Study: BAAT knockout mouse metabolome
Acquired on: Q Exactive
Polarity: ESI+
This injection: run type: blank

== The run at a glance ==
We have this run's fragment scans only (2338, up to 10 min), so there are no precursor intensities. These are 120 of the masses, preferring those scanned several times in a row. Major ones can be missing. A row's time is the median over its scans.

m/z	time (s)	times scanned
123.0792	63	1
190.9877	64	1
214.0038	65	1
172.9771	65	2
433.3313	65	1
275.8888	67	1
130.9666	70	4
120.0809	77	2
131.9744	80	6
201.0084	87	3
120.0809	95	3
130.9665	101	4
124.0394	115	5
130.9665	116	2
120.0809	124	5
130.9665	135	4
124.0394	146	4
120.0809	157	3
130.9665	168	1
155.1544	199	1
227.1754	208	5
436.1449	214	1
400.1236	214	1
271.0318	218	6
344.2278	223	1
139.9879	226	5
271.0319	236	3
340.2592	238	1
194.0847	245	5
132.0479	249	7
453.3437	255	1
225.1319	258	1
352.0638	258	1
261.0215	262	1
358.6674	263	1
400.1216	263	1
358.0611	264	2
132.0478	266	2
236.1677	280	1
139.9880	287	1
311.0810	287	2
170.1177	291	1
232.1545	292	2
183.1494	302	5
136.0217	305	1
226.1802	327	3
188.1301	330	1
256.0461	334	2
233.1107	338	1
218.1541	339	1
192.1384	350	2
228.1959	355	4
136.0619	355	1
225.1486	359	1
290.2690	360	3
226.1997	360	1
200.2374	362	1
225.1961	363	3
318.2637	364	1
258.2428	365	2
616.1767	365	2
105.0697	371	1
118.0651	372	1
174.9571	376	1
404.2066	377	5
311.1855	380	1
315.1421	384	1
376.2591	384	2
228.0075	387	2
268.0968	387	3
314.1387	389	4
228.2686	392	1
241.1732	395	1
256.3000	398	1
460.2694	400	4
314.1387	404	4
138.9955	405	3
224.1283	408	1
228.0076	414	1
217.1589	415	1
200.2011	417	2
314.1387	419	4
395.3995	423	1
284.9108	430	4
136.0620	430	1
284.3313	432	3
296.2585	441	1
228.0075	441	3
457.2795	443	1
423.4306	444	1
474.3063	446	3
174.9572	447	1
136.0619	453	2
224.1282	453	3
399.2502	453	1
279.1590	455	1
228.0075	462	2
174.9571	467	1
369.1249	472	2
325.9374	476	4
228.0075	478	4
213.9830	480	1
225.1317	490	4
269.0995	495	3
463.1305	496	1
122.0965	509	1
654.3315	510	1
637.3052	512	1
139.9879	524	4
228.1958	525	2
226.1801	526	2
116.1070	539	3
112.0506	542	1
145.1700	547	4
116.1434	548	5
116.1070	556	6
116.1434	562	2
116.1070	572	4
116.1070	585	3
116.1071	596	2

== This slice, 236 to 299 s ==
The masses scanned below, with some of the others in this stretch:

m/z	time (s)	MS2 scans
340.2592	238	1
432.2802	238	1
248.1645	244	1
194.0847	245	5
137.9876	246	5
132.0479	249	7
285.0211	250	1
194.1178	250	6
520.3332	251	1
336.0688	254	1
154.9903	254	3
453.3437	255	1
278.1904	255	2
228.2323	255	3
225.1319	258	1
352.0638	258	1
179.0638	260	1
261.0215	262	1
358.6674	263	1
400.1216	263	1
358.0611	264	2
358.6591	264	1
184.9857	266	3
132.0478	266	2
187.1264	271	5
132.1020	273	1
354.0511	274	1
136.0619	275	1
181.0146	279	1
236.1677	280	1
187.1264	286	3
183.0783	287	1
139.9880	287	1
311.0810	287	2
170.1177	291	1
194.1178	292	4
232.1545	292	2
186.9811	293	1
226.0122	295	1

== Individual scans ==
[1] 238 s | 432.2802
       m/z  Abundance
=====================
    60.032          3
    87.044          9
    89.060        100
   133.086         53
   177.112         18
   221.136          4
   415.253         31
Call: Likely Nonaethylene glycol, OCCOCCOCCOCCOCCOCCOCCOCCOCCO (C18H38O10, [M+NH4]+). (p = 0.88). Likely class: Organooxygen compounds.
Assigned peaks:
m/z 87.044 C4H7O2+
m/z 89.060 C4H9O2+
m/z 133.086 C6H13O3+
m/z 177.112 C8H17O4+
m/z 415.253 C18H39O10+ (NH3 lost)
Ranked candidates for C18H38O10 [M+NH4]+:
Nonaethylene glycol, OCCOCCOCCOCCOCCOCCOCCOCCOCCO, p=88%
other, p=12%

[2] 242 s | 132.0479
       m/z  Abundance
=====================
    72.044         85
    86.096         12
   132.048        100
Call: Ion formula C5H10NOS+; adduct and structure open. May be an in-source fragment. (p = 0.91).
Assigned peaks:
m/z 72.044 C3H6NO+ (C2H4S lost)
m/z 132.048 C5H10NOS+ precursor

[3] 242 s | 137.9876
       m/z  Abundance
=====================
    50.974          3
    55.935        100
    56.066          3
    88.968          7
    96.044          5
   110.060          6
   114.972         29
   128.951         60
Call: Reads as inorganic or metal-containing ion. (p = 0.80)

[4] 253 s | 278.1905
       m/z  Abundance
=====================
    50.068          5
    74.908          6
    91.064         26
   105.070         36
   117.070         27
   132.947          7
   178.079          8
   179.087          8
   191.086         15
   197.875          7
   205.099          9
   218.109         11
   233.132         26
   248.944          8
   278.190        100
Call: Tentative composition C20H24N+. The call may need more than this one scan. (p = 0.68).
Assigned peaks:
m/z 105.070 C8H9+
m/z 117.070 C9H9+
m/z 191.086 C15H11+ (C5H13N lost)
m/z 218.109 C17H14+•
m/z 233.132 C18H17+ (C2H7N lost)
m/z 278.190 C20H24N+ precursor

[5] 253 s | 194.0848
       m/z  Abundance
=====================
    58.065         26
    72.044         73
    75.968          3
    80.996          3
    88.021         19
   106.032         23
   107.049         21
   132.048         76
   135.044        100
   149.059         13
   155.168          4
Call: Likely formula C7H15NO3S ([M+H]+, ion C7H16NO3S+). (p = 0.92).
Assigned peaks:
m/z 58.065 C3H8N+
m/z 72.044 C3H6NO+
m/z 88.021 C3H6NS+
m/z 106.032 C3H8NOS+ (C4H8O2 lost)
m/z 107.049 C7H7O+
m/z 132.048 C5H10NOS+ (C2H6O2 lost)
Ranked candidates for C7H15NO3S [M+H]+:
CN(C)C(=S)OCCOCCO (in silico), p=10%
CC(OCCO)SC(=O)N(C)C (in silico), p=3%
other, p=87%

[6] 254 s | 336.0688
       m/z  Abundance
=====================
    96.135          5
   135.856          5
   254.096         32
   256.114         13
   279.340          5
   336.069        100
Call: Tentative composition C19H14NO3S+. A better scan would help confirm this. (p = 0.70).
Assigned peaks:
m/z 254.096 C19H12N+ (H2O3S lost)
m/z 336.069 C19H14NO3S+ precursor
Ranked candidates for C19H13NO3S [M+H]+:
3-benzo[b]quinolizin-5-ium-11-ylbenzenesulfonic acid, O=S(=O)([O-])c1cccc(-c2c3ccccc3c[n+]3ccccc23)c1, p=24%
2-phenanthridin-6-ylbenzenesulfonic acid, O=S(=O)(O)c1ccccc1-c1nc2ccccc2c2ccccc12, p=8%
other, p=68%

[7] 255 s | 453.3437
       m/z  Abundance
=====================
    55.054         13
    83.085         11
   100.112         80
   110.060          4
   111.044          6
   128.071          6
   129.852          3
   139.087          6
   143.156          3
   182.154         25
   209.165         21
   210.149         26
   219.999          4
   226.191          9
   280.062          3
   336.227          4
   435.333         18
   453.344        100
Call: Tentatively O=C1CCCCC(=O)NCCCCCCNC(=O)CCCCC(=O)NCCCCCCN1 (C24H44N4O4, [M+H]+). (p = 0.63). Likely class: Lactams.
Assigned peaks:
m/z 55.054 C4H7+
m/z 83.085 C6H11+
m/z 100.112 C6H14N+
m/z 110.060 C6H8NO+
m/z 111.044 C6H7O2+
m/z 128.071 C6H10NO2+
m/z 139.087 C7H11N2O+
m/z 182.154 C11H20NO+
m/z 209.165 C12H21N2O+
m/z 210.149 C12H20NO2+
m/z 226.191 C12H24N3O+
m/z 435.333 C24H43N4O3+ (H2O lost)
m/z 453.344 C24H45N4O4+ precursor
Ranked candidates for C24H44N4O4 [M+H]+:
O=C1CCCCC(=O)NCCCCCCNC(=O)CCCCC(=O)NCCCCCCN1, p=63%
O=C1CCCCCNC(=O)CCCCCNC(=O)CCCCCNC(=O)CCCCCN1, p=3%
other, p=34%

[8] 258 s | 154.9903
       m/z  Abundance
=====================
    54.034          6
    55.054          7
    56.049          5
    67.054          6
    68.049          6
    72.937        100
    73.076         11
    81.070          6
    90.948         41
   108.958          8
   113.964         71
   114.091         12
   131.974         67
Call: Reads as iron adduct ion (FeC4H7N2O+). (p = 0.95)

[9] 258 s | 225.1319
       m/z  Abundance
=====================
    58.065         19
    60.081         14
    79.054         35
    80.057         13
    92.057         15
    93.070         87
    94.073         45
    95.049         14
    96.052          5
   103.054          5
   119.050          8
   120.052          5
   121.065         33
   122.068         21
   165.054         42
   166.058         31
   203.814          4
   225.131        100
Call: Mass differences fit C3H9N to 166.058. Low-mass fragments fit 121.065 C8H9O+, 95.049 C6H7O+, 93.070 C7H9+, 79.054 C6H7+, 60.081 C3H10N+, 58.065 C3H8N+.

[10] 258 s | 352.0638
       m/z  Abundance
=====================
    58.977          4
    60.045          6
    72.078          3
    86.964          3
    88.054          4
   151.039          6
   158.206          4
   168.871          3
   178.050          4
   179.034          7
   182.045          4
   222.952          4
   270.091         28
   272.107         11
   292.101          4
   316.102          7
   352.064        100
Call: Tentative composition C19H14NO4S+. A better scan would help confirm this. (p = 0.80).
Assigned peaks:
m/z 151.039 C8H7O3+
m/z 178.050 C9H8NO3+
m/z 179.034 C9H7O4+
m/z 182.045 C8H8NO4+
m/z 270.091 C19H12NO+ (H2O3S lost)
m/z 272.107 C19H14NO+ (SO3 lost)
m/z 352.064 C19H14NO4S+ precursor
Ranked candidates for C19H13NO4S [M+H]+:
2-(3-iminoxanthen-9-yl)benzenesulfonic acid, N=c1ccc2c(-c3ccccc3S(=O)(=O)O)c3ccccc3oc-2c1, p=16%
9-oxo-10-phenylacridine-1-sulfonic acid, O=c1c2ccccc2n(-c2ccccc2)c2cccc(S(=O)(=O)O)c12, p=5%
other, p=79%

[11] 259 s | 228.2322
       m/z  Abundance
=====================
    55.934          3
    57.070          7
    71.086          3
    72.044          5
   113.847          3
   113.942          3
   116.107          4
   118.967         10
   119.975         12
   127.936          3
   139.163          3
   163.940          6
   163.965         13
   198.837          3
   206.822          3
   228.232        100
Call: Reads as inorganic or metal-containing ion. (p = 0.80)

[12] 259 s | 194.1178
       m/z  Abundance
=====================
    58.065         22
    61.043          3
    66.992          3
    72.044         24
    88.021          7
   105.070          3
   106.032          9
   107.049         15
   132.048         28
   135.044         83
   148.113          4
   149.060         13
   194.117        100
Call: Likely formula C11H15NO2 ([M+H]+, ion C11H16NO2+). A better scan would help confirm this. (p = 0.86).
Assigned peaks:
m/z 58.065 C3H8N+
m/z 72.044 C3H6NO+
m/z 107.049 C7H7O+ (C4H9NO lost)
m/z 135.044 C8H7O2+ (C3H9N lost)
m/z 148.113 C10H14N+ (CH2O2 lost)
m/z 149.060 C9H9O2+ (C2H7N lost)
m/z 194.117 C11H16NO2+ precursor
Ranked candidates for C11H15NO2 [M+H]+:
2-phenyl-2-(propylamino)acetic acid, CCCNC(C(=O)O)c1ccccc1, p=15%
other, p=85%

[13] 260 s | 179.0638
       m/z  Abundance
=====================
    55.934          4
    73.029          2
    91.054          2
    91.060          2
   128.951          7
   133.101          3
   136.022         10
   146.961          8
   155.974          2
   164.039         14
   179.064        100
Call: Likely formula C9H10N2S ([M+H]+, ion C9H11N2S+).

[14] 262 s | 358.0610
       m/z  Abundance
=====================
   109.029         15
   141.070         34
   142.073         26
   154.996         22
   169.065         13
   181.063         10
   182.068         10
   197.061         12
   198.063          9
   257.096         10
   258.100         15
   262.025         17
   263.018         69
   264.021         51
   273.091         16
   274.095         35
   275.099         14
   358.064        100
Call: Reads as metal adduct ion. (p = 0.66)

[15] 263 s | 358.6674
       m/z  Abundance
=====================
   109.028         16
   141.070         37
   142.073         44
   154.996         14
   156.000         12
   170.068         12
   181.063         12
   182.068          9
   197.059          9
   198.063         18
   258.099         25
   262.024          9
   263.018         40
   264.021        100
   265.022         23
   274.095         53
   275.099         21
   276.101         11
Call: Low-mass fragments fit 141.070 C11H9+, 109.028 C6H5O2+.

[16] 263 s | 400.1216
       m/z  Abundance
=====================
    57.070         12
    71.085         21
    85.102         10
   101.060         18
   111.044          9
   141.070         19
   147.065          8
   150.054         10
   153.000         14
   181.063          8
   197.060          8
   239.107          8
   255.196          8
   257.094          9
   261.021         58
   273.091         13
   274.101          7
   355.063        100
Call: Tentative composition C21H22NO5S+. A better scan would help confirm this. (p = 0.75).
Assigned peaks:
m/z 57.070 C4H9+
m/z 71.085 C5H11+
m/z 85.102 C6H13+
m/z 101.060 C5H9O2+
m/z 111.044 C6H7O2+
m/z 141.070 C11H9+
m/z 147.065 C6H11O4+
m/z 150.054 C8H8NO2+
m/z 153.000 C7H5O2S+
m/z 197.060 C13H9O2+
m/z 239.107 C16H15O2+
m/z 261.021 C13H9O4S+
m/z 273.091 C19H13O2+
m/z 355.063 C19H15O5S+ (C2H7N lost)

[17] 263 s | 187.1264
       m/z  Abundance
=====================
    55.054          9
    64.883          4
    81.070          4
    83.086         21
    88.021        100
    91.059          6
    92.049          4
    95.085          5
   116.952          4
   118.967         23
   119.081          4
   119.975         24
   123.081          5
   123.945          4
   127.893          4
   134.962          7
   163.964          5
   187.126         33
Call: Likely 3-cyclohexyl-1,1-dimethylthiourea, CN(C)C(=S)NC1CCCCC1 (C9H18N2S, [M+H]+). (p = 0.72).
Assigned peaks:
m/z 55.054 C4H7+
m/z 83.086 C6H11+
m/z 88.021 C3H6NS+ (C6H13N lost)
m/z 92.049 C6H6N+
m/z 95.085 C7H11+ (C2H8N2S lost)
m/z 187.126 C9H19N2S+ precursor
Ranked candidates for C9H18N2S [M+H]+:
3-cyclohexyl-1,1-dimethylthiourea, CN(C)C(=S)NC1CCCCC1, p=72%
other, p=28%

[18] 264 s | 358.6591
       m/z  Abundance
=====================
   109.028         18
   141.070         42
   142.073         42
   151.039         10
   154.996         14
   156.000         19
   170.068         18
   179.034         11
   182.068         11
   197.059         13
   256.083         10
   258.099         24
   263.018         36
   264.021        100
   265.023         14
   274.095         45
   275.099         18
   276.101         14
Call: Low-mass fragments fit 141.070 C11H9+, 109.028 C6H5O2+.

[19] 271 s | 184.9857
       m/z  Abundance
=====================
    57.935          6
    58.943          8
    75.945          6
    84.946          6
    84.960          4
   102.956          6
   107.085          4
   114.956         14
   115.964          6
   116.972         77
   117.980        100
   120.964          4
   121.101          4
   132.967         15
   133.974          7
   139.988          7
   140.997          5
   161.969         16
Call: Reads as inorganic or metal-containing ion. (p = 0.80)

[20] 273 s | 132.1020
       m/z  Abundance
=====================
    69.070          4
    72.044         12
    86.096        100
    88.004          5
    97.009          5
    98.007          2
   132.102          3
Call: Tentatively Leucine, CC(C)CC(N)C(=O)O or a related isomer (C6H13NO2, [M+H]+). (p = 0.68). Likely class: Carboxylic acids and derivatives.
Assigned peaks:
m/z 72.044 C3H6NO+ (C3H8O lost)
m/z 86.096 C5H12N+ (CH2O2 lost)
m/z 132.102 C6H14NO2+ precursor

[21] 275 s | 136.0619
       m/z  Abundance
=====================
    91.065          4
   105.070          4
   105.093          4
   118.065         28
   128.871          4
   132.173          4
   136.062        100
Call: Tentative composition C5H6N5+.

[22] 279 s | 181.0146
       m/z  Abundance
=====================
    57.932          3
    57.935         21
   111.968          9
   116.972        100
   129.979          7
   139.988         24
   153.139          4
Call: Reads as inorganic or metal-containing ion. (p = 0.80)

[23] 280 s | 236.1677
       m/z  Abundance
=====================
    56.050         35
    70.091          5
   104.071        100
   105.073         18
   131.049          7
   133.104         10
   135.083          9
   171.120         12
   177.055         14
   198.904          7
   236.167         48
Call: Candidate ion formulas, none certain: C11H26NO2S+, score 0.58. Top candidate: [M+H]+ of C11H25NO2S. Assuming C11H26NO2S+: peaks explained: 171.120 C10H19S+, 135.083 C6H15OS+, 133.104 C7H17S+, 104.071 C4H10NO2+, 56.050 C3H6N+.

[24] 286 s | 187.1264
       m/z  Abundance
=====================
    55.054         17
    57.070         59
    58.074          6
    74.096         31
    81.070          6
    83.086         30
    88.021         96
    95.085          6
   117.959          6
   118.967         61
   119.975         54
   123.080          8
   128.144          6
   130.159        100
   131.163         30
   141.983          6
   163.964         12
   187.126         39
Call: Ion formula C9H19N2S+; adduct and structure open. A better scan would help confirm this.

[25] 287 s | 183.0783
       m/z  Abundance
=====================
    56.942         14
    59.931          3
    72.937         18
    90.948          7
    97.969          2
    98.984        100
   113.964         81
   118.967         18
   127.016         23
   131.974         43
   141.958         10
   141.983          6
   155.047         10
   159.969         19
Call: Ion formula C6H16O4P+; adduct and structure open. A better scan would help confirm this. Much of the strong signal is not assigned to this ion.

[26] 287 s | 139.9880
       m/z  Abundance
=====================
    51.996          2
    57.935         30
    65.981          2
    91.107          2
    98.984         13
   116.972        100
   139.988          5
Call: Reads as inorganic or metal-containing ion. (p = 0.80)

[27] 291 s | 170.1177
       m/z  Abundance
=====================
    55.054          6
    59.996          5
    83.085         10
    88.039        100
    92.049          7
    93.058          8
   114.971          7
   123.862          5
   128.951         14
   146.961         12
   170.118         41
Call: Ion formula C9H16NO2+; adduct and structure open. May be an in-source fragment. (p = 1.00).
Assigned peaks:
m/z 55.054 C4H7+
m/z 83.085 C6H11+ (C3H5NO2 lost)
m/z 88.039 C3H6NO2+ (C6H10 lost)
m/z 92.049 C6H6N+
m/z 170.118 C9H16NO2+ precursor

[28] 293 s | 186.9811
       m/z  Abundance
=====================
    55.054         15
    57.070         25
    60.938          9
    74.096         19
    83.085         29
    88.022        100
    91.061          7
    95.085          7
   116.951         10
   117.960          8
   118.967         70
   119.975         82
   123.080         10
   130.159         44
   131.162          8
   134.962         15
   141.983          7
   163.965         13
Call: Reads as inorganic or metal-containing ion. (p = 0.80)

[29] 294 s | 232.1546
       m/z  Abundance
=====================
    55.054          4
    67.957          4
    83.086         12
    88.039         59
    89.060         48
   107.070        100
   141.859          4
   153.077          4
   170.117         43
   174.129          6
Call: Ion formula C11H22NO4+; adduct and structure open. (p = 1.00).
Assigned peaks:
m/z 55.054 C4H7+
m/z 83.086 C6H11+
m/z 88.039 C3H6NO2+
m/z 89.060 C4H9O2+
m/z 107.070 C4H11O3+
m/z 170.117 C9H16NO2+ (C2H6O2 lost)

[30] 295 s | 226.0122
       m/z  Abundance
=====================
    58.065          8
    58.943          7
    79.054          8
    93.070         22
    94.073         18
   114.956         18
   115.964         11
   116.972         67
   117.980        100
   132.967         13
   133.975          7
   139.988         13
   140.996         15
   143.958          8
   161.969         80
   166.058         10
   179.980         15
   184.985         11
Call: Reads as inorganic or metal-containing ion. (p = 0.80)

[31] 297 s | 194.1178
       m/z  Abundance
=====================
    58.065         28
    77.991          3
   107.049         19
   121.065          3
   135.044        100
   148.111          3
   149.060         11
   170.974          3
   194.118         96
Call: Tentatively (4-carboxyphenyl)methyl-trimethylazanium, C[N+](C)(C)Cc1ccc(C(=O)O)cc1 (C11H16NO2, [M]+). (p = 0.57).
Assigned peaks:
m/z 58.065 C3H8N+
m/z 107.049 C7H7O+ (C4H9NO lost)
m/z 135.044 C8H7O2+ (C3H9N lost)
m/z 149.060 C9H9O2+ (C2H7N lost)
m/z 194.118 C11H16NO2+ precursor
Ranked candidates for C11H16NO2 [M]+:
(4-carboxyphenyl)methyl-trimethylazanium, C[N+](C)(C)Cc1ccc(C(=O)O)cc1, p=57%
(3-carboxyphenyl)methyl-trimethylazanium, C[N+](C)(C)Cc1cccc(C(=O)O)c1, p=6%
other, p=37%

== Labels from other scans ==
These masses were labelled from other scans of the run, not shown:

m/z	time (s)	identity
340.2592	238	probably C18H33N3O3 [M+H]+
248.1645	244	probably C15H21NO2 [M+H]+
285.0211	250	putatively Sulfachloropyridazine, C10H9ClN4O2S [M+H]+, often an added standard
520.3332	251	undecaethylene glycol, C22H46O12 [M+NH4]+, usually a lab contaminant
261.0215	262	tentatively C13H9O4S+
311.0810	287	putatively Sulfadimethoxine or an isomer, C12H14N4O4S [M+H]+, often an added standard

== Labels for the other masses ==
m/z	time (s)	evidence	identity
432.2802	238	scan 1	likely Nonaethylene glycol, C18H38O10 [M+NH4]+, usually a lab contaminant
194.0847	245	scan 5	probably C7H15NO3S [M+H]+
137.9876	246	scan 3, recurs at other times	probably an inorganic or metal-containing ion (perhaps background, or a peak's tail)
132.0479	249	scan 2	probably C5H10NOS+
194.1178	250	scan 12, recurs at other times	probably C11H15NO2 [M+H]+ (perhaps background, or a peak's tail)
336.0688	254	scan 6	tentatively C19H14NO3S+
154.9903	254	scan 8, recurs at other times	probably an iron adduct ion (perhaps background, or a peak's tail)
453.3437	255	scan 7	tentatively O=C1CCCCC(=O)NCCCCCCNC(=O)CCCCC(=O)NCCCCCCN1, C24H44N4O4 [M+H]+, usually a lab contaminant
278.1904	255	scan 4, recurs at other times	tentatively C20H24N+ (perhaps background, or a peak's tail)
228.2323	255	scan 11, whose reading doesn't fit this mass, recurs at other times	no label (perhaps background, or a peak's tail)
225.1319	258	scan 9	no label
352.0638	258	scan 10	tentatively C19H14NO4S+
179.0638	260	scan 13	probably C9H10N2S [M+H]+
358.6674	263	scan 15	no label
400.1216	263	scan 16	tentatively C21H22NO5S+
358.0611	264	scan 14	probably a metal adduct ion
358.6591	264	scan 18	no label
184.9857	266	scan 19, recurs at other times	probably an inorganic or metal-containing ion (perhaps background, or a peak's tail)
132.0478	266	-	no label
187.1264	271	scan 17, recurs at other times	likely 3-cyclohexyl-1,1-dimethylthiourea, C9H18N2S [M+H]+ (perhaps background, or a peak's tail)
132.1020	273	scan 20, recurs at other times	tentatively Leucine or an isomer, C6H13NO2 [M+H]+ (perhaps background, or a peak's tail)
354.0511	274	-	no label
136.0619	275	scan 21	tentatively C5H6N5+
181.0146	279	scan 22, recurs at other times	probably an inorganic or metal-containing ion (perhaps background, or a peak's tail)
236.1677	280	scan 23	no label
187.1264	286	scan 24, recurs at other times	probably C9H19N2S+ (perhaps background, or a peak's tail)
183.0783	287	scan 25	probably C6H16O4P+ (the spectrum may be mixed)
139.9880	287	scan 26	probably an inorganic or metal-containing ion
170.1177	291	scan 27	C9H16NO2+
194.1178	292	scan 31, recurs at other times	tentatively (4-carboxyphenyl)methyl-trimethylazanium, C11H16NO2 [M]+, usually a lab contaminant (perhaps background, or a peak's tail)
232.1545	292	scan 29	C11H22NO4+
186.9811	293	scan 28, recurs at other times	probably an inorganic or metal-containing ion (perhaps background, or a peak's tail)
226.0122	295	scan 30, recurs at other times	probably an inorganic or metal-containing ion (perhaps background, or a peak's tail)